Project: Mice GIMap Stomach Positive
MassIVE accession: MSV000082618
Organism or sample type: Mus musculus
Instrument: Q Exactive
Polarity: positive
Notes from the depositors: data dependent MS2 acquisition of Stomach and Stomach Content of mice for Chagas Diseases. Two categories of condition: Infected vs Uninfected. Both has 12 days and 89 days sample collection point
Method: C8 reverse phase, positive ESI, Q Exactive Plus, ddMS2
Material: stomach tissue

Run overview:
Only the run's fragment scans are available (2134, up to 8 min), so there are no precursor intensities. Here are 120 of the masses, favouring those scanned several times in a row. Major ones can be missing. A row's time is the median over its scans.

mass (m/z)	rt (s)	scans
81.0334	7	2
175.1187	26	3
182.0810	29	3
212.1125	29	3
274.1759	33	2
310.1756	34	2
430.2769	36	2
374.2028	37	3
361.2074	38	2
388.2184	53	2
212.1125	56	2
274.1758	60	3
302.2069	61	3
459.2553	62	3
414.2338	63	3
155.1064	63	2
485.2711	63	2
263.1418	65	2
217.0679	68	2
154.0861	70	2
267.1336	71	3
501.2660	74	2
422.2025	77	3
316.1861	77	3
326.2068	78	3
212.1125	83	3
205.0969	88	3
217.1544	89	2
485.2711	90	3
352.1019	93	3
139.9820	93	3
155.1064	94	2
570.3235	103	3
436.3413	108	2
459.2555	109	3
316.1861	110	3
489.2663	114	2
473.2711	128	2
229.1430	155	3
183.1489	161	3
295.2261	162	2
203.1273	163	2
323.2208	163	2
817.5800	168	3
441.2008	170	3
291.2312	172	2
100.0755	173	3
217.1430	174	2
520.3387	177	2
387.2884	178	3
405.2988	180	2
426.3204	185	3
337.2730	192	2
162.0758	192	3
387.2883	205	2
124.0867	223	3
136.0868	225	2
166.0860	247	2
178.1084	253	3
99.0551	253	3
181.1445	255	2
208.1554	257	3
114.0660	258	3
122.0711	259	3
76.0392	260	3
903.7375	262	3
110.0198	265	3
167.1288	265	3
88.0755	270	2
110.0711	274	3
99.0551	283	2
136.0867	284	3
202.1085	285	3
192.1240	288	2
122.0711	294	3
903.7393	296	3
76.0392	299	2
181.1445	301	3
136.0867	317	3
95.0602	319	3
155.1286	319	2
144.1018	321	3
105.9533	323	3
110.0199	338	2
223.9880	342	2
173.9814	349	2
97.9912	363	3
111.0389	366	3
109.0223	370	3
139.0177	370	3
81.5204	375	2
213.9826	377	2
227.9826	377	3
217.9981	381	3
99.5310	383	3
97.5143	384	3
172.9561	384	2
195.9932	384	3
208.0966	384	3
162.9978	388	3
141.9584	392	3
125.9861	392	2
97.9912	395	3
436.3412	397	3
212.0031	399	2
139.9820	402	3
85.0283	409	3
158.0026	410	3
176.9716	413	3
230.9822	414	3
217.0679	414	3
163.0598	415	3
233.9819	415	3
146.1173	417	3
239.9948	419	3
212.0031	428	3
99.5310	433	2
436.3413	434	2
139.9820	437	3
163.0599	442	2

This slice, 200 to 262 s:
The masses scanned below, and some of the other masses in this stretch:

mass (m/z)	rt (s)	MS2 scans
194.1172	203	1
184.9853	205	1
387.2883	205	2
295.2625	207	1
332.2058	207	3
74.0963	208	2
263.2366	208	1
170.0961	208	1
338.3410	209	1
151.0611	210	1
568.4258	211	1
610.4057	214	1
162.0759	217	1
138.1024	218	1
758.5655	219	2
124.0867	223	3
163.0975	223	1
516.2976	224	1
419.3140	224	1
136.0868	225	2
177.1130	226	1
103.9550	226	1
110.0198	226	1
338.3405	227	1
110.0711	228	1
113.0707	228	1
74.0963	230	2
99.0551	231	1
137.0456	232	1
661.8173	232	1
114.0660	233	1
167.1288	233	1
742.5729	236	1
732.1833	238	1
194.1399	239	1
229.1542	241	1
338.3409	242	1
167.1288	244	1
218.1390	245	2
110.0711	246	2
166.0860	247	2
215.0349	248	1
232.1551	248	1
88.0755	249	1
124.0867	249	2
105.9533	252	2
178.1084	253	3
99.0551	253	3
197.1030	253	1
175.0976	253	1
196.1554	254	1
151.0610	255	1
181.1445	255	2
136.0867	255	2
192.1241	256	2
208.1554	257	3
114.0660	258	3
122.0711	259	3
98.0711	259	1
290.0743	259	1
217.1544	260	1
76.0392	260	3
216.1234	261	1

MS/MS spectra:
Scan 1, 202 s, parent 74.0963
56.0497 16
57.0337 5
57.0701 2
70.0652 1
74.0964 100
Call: Best ion formula, uncertain: C4H12N+.

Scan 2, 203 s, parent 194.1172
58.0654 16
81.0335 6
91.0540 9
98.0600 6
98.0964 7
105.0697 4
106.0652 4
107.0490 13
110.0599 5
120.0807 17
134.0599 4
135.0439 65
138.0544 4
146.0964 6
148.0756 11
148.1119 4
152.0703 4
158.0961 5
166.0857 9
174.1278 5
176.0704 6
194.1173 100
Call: Ion formula C11H16NO2+; adduct and structure open. Estimated probability 1.00.
Peak formulas, by exact mass: 194.1173 C11H16NO2+ (precursor) | 166.0857 C9H12NO2+ | 158.0961 C11H12N+ | 152.0703 C8H10NO2+ | 148.1119 C10H14N+ | 148.0756 C9H10NO+ | 146.0964 C10H12N+ | 138.0544 C7H8NO2+ | 135.0439 C8H7O2+ | 134.0599 C8H8NO+ | 120.0807 C8H10N+ | 110.0599 C6H8NO+ | 107.0490 C7H7O+ | 106.0652 C7H8N+ | 105.0697 C8H9+ | 98.0964 C6H12N+ | 98.0600 C5H8NO+ | 91.0540 C7H7+ | 81.0335 C5H5O+ | 58.0654 C3H8N+

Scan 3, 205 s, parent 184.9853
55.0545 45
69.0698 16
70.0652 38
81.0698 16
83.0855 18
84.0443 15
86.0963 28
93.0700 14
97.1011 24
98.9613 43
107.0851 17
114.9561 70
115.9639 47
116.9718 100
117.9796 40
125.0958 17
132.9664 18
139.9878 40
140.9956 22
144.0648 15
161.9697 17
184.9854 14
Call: Reads as inorganic or metal-containing ion. Estimated probability 0.80.

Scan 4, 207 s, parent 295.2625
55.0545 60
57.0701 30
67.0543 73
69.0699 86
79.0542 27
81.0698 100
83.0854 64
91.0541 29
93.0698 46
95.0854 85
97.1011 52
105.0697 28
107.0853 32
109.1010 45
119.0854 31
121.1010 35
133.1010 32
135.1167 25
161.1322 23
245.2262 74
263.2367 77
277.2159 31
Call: Tentatively the lipid FA 18:1;O methyl ester (C19H36O3, [M+H-H2O]+). Estimated probability 0.66.
Peak formulas, by exact mass: 263.2367 C18H31O+ | 245.2262 C18H29+ | 161.1322 C12H17+ | 135.1167 C10H15+ | 133.1010 C10H13+ | 121.1010 C9H13+ | 119.0854 C9H11+ | 109.1010 C8H13+ | 107.0853 C8H11+ | 105.0697 C8H9+ | 97.1011 C7H13+ | 95.0854 C7H11+ | 93.0698 C7H9+ | 91.0541 C7H7+ | 83.0854 C6H11+ | 81.0698 C6H9+ | 79.0542 C6H7+ | 69.0699 C5H9+ | 67.0543 C5H7+ | 57.0701 C4H9+ | 55.0545 C4H7+

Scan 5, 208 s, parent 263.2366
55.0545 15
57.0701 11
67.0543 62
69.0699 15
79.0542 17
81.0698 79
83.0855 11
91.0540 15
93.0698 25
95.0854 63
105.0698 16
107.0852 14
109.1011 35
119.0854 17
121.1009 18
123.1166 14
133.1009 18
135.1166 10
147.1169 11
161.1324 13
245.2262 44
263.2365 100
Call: Precursor ion composition C18H31O+; no structure assigned.
Peak formulas, by exact mass: 263.2365 C18H31O+ (precursor) | 245.2262 C18H29+ | 161.1324 C12H17+ | 147.1169 C11H15+ | 135.1166 C10H15+ | 133.1009 C10H13+ | 123.1166 C9H15+ | 121.1009 C9H13+ | 119.0854 C9H11+ | 109.1011 C8H13+ | 107.0852 C8H11+ | 105.0698 C8H9+ | 95.0854 C7H11+ | 93.0698 C7H9+ | 91.0540 C7H7+ | 83.0855 C6H11+ | 81.0698 C6H9+ | 79.0542 C6H7+ | 69.0699 C5H9+ | 67.0543 C5H7+ | 57.0701 C4H9+ | 55.0545 C4H7+

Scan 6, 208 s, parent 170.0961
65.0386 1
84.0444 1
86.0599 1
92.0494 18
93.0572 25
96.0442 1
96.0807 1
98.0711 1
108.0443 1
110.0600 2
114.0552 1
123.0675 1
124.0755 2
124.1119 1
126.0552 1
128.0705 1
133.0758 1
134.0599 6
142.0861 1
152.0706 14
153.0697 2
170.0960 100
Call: Ion formula C12H12N+; adduct and structure open. This scan alone may not settle the call. Estimated probability 0.98.
Peak formulas, by exact mass: 170.0960 C12H12N+ (precursor) | 153.0697 C12H9+ | 93.0572 C6H7N+• | 92.0494 C6H6N+ | 65.0386 C5H5+

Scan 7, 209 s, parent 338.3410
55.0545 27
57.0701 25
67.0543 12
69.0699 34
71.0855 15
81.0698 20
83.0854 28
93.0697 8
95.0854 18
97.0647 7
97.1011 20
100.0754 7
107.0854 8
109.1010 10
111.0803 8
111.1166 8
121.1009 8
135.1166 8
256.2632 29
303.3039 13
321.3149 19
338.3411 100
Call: Ion C22H44NO+, likely [M+H]+ of C22H43NO; structure open. Estimated probability 0.76.
Peak formulas, by exact mass: 338.3411 C22H44NO+ (precursor) | 321.3149 C22H41O+ | 303.3039 C22H39+ | 256.2632 C16H34NO+ | 135.1166 C10H15+ | 121.1009 C9H13+ | 111.1166 C8H15+ | 111.0803 C7H11O+ | 109.1010 C8H13+ | 107.0854 C8H11+ | 100.0754 C5H10NO+ | 97.1011 C7H13+ | 97.0647 C6H9O+ | 95.0854 C7H11+ | 93.0697 C7H9+ | 83.0854 C6H11+ | 81.0698 C6H9+ | 71.0855 C5H11+ | 69.0699 C5H9+ | 67.0543 C5H7+ | 57.0701 C4H9+ | 55.0545 C4H7+

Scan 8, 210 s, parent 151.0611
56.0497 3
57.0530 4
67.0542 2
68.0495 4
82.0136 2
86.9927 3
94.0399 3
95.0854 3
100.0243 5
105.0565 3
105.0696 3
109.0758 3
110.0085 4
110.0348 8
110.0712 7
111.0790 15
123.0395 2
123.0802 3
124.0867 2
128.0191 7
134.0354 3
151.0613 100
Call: Best ion formula, uncertain: C6H7N4O+.

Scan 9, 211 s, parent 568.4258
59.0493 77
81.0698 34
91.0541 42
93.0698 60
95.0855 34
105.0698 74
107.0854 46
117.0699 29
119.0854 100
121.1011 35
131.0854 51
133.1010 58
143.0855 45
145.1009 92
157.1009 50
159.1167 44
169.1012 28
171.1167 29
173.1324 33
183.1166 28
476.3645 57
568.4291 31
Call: Small ions: 173.1324 C13H17+, 171.1167 C13H15+, 169.1012 C13H13+, 159.1167 C12H15+, 157.1009 C12H13+, 145.1009 C11H13+, 143.0855 C11H11+, 133.1010 C10H13+, 131.0854 C10H11+, 121.1011 C9H13+, 119.0854 C9H11+, 117.0699 C9H9+, 107.0854 C8H11+, 105.0698 C8H9+, 95.0855 C7H11+, 93.0698 C7H9+, 91.0541 C7H7+, 81.0698 C6H9+, 59.0493 C3H7O+. Commonly read as 91.0541 (benzyl or tropylium), though other structures fit. Candidate ion formulas, none certain: C38H54N3O+ 0.12. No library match.

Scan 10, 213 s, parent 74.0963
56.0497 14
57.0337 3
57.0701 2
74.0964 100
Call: Best ion formula, uncertain: C4H12N+.

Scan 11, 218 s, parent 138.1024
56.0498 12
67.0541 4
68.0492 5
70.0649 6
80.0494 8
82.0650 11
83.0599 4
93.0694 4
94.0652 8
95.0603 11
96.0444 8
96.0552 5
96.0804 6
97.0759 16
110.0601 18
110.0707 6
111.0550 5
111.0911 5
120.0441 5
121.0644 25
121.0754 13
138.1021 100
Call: Ion formula C7H12N3+; adduct and structure open. Estimated probability 0.97.
Peak formulas, by exact mass: 138.1021 C7H12N3+ (precursor) | 121.0754 C7H9N2+ | 111.0911 C6H11N2+ | 110.0707 C5H8N3+ | 97.0759 C5H9N2+ | 96.0804 C6H10N+ | 96.0552 C4H6N3+ | 95.0603 C5H7N2+ | 94.0652 C6H8N+ | 83.0599 C4H7N2+ | 82.0650 C5H8N+ | 80.0494 C5H6N+ | 70.0649 C4H8N+ | 68.0492 C4H6N+ | 67.0541 C5H7+ | 56.0498 C3H6N+

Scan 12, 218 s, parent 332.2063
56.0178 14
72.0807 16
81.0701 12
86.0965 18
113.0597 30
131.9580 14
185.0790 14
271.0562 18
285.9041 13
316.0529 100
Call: Best ion formula, uncertain: C16H30NO6+. This scan alone may not settle the call.

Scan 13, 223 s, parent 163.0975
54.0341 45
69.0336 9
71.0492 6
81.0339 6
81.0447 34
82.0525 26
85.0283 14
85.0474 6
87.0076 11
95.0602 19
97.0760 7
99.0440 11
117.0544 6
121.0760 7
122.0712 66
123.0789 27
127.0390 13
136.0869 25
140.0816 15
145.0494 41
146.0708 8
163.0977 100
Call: Losses from the precursor: NH3 to 146.0708, HCN to 136.0869. Small ions: 146.0708 C8H8N3+, 136.0869 C7H10N3+, 122.0712 C6H8N3+, 121.0760 C7H9N2+, 117.0544 C5H9O3+, 95.0602 C5H7N2+, 81.0447 C4H5N2+, 71.0492 C4H7O+, 54.0341 C3H4N+. Formula: undetermined. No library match.

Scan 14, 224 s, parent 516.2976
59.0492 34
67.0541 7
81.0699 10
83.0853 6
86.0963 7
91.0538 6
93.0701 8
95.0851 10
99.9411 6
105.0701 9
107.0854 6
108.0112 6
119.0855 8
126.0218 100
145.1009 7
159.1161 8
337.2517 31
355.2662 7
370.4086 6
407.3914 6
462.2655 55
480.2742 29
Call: Tentatively taurohyocholic acid, CC(CCC(=O)NCCS(=O)(=O)O)C1CCC2C3C(O)C(O)C4CC(O)CCC4(C)C3CCC12C or a related isomer (C26H45NO7S, [M+H]+). Estimated probability 0.60. Class: Steroids and steroid derivatives.
Peak formulas, by exact mass: 462.2655 C26H40NO4S+ | 355.2662 C21H39O2S+ | 337.2517 C24H33O+ | 159.1161 C12H15+ | 145.1009 C11H13+ | 126.0218 C2H8NO3S+ | 119.0855 C9H11+ | 108.0112 C2H6NO2S+ | 107.0854 C8H11+ | 105.0701 C8H9+ | 95.0851 C7H11+ | 93.0701 C7H9+ | 91.0538 C7H7+ | 86.0963 C5H12N+ | 83.0853 C6H11+ | 81.0699 C6H9+ | 67.0541 C5H7+ | 59.0492 C3H7O+
Possible structures for C26H45NO7S [M+H]+ (probability): taurohyocholic acid, CC(CCC(=O)NCCS(=O)(=O)O)C1CCC2C3C(O)C(O)C4CC(O)CCC4(C)C3CCC12C: 0.20 | CC(CCC(=O)NCCS(=O)(=O)O)C1CCC2C3(O)CCC4CC(O)CCC4(C)C3CC(O)C12C: 0.17 | Taurocholic acid, CC(CCC(=O)NCCS(=O)(=O)O)C1CCC2C3C(O)CC4CC(O)CCC4(C)C3CC(O)C12C: 0.10 | CC(CCC(=O)NCCS(=O)(=O)O)C1CCC2C3C(O)CC4CC(O)CCC4(C)C3(O)CCC12C: 0.04 | something else: 0.49

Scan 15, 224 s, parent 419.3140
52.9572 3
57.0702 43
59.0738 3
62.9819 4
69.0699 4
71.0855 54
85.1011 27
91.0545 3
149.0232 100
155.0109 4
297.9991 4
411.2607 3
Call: Ion C26H43O4+, likely [M+H]+ of C26H42O4; structure open. Estimated probability 0.97. Class: Benzene and substituted derivatives.
Peak formulas, by exact mass: 149.0232 C8H5O3+ | 85.1011 C6H13+ | 71.0855 C5H11+ | 57.0702 C4H9+

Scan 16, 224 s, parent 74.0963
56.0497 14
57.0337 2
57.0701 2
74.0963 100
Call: Best ion formula, uncertain: C4H12N+.

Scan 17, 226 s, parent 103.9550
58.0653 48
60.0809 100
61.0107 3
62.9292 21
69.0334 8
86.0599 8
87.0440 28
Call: Formula: undetermined. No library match.

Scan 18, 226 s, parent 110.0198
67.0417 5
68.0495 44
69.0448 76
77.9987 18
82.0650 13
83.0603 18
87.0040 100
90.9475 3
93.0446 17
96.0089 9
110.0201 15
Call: Formula: undetermined. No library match.

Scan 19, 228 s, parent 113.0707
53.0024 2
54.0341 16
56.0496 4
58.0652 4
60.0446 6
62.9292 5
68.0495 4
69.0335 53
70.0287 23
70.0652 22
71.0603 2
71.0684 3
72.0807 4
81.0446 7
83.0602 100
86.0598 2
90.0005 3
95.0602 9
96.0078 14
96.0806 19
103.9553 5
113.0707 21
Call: Ion C5H9N2O+, likely [M+H]+ of C5H8N2O; structure open. Estimated probability 0.73.
Peak formulas, by exact mass: 113.0707 C5H9N2O+ (precursor) | 95.0602 C5H7N2+ | 83.0602 C4H7N2+ | 81.0446 C4H5N2+ | 70.0652 C4H8N+ | 70.0287 C3H4NO+ | 69.0335 C4H5O+ | 68.0495 C4H6N+ | 60.0446 C2H6NO+ | 54.0341 C3H4N+
Possible structures for C5H8N2O [M+H]+ (probability): 2H-pyrimidin-1-ylmethanol, OCN1C=CC=NC1: 0.13 | something else: 0.87

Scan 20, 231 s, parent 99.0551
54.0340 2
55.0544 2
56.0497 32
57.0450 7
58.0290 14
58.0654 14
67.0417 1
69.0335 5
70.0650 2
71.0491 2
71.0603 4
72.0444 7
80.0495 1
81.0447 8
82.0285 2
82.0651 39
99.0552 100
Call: Ion formula C4H7N2O+; adduct and structure open. Estimated probability 1.00.
Peak formulas, by exact mass: 99.0552 C4H7N2O+ (precursor) | 81.0447 C4H5N2+ | 72.0444 C3H6NO+ | 71.0603 C3H7N2+ | 58.0290 C2H4NO+ | 57.0450 C2H5N2+ | 56.0497 C3H6N+ | 54.0340 C3H4N+

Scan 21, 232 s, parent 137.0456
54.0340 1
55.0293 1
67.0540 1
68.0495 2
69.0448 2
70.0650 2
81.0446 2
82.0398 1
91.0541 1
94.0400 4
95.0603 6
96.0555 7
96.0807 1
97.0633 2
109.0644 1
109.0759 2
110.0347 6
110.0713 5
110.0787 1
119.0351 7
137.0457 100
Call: Ion formula C5H5N4O+; adduct and structure open.

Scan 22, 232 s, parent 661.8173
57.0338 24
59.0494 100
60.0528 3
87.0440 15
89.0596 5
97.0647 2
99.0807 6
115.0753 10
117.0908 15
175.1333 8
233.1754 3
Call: Small ions: 117.0908 C6H13O2+, 115.0753 C6H11O2+, 99.0807 C6H11O+, 89.0596 C4H9O2+, 87.0440 C4H7O2+, 59.0494 C3H7O+, 57.0338 C3H5O+. Formula: undetermined. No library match.

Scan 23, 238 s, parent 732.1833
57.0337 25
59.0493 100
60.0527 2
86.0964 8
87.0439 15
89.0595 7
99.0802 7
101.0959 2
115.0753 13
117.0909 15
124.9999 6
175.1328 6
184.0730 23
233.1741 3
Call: Small ions: 117.0909 C6H13O2+, 115.0753 C6H11O2+, 99.0802 C6H11O+, 89.0595 C4H9O2+, 87.0439 C4H7O2+, 86.0964 C5H12N+, 59.0493 C3H7O+, 57.0337 C3H5O+. Formula: undetermined. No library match.

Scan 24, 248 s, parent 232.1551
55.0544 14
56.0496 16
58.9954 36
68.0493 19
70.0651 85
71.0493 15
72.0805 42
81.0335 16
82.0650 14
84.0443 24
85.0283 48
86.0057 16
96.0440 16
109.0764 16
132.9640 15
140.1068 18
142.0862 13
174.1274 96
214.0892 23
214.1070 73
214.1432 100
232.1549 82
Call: Small ions: 174.1274 C12H16N+, 142.0862 C7H12NO2+, 140.1068 C8H14NO+, 109.0764 C6H9N2+, 85.0283 C4H5O2+, 84.0443 C4H6NO+, 82.0650 C5H8N+, 72.0805 C4H10N+, 71.0493 C4H7O+, 70.0651 C4H8N+, 68.0493 C4H6N+, 56.0496 C3H6N+, 55.0544 C4H7+. Commonly read as 84.0443 (glutamate or glutamine fragment), 70.0651 (proline immonium), though other structures fit. Formula: undetermined. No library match.

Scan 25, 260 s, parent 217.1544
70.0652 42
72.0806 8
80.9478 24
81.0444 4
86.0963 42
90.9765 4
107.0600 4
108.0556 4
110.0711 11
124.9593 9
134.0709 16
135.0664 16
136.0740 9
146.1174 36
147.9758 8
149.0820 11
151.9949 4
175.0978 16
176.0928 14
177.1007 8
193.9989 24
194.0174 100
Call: Best ion formula, uncertain: C10H21N2O3+.

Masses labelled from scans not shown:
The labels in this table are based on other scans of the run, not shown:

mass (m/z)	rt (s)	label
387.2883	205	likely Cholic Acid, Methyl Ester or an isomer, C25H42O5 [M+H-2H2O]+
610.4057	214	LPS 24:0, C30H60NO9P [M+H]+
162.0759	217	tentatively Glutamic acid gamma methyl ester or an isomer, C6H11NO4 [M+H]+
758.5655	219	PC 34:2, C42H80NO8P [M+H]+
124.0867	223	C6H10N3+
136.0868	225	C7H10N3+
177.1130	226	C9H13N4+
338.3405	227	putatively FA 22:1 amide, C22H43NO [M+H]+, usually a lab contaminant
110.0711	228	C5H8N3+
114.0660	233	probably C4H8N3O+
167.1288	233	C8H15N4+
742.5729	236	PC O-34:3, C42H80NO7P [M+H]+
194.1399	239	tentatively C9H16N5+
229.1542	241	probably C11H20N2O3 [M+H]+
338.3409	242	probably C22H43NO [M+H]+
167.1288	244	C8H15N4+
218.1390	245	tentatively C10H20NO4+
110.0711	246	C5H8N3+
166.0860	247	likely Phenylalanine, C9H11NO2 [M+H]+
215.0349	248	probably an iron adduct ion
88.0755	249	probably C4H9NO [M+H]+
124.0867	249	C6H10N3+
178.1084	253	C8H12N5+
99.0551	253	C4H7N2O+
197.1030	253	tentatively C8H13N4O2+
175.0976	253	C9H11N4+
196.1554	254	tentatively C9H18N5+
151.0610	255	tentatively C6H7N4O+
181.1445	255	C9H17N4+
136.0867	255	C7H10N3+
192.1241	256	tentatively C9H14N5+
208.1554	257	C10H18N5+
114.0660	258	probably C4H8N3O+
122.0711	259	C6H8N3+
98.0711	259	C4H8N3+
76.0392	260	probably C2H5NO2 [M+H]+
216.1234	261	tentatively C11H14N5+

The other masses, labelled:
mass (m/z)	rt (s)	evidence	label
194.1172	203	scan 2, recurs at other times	C11H16NO2+ (perhaps background, or a peak's tail)
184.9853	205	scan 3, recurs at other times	probably an inorganic or metal-containing ion (perhaps background, or a peak's tail)
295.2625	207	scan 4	tentatively FA 18:1;O methyl ester, C19H36O3 [M+H-H2O]+
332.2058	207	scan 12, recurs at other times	tentatively C16H30NO6+ (perhaps background, or a peak's tail)
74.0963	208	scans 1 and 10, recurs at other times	tentatively C4H12N+ (perhaps background, or a peak's tail)
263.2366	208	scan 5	C18H31O+
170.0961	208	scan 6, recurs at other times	probably C12H12N+ (perhaps background, or a peak's tail)
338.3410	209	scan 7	probably C22H43NO [M+H]+
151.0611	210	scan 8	tentatively C6H7N4O+
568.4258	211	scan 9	unknown
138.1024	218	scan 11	C7H12N3+
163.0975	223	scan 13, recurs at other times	unknown (perhaps background, or a peak's tail)
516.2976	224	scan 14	tentatively taurohyocholic acid or an isomer, C26H45NO7S [M+H]+
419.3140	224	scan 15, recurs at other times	probably C26H42O4 [M+H]+ (perhaps background, or a peak's tail)
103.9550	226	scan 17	unknown
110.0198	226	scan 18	unknown
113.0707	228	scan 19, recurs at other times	probably C5H8N2O [M+H]+ (perhaps background, or a peak's tail)
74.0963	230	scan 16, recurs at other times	tentatively C4H12N+ (perhaps background, or a peak's tail)
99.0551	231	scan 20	C4H7N2O+
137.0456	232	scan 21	probably C5H5N4O+
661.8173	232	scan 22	unknown
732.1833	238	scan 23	unknown
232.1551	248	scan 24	unknown
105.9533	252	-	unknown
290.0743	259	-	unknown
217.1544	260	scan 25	tentatively C10H21N2O3+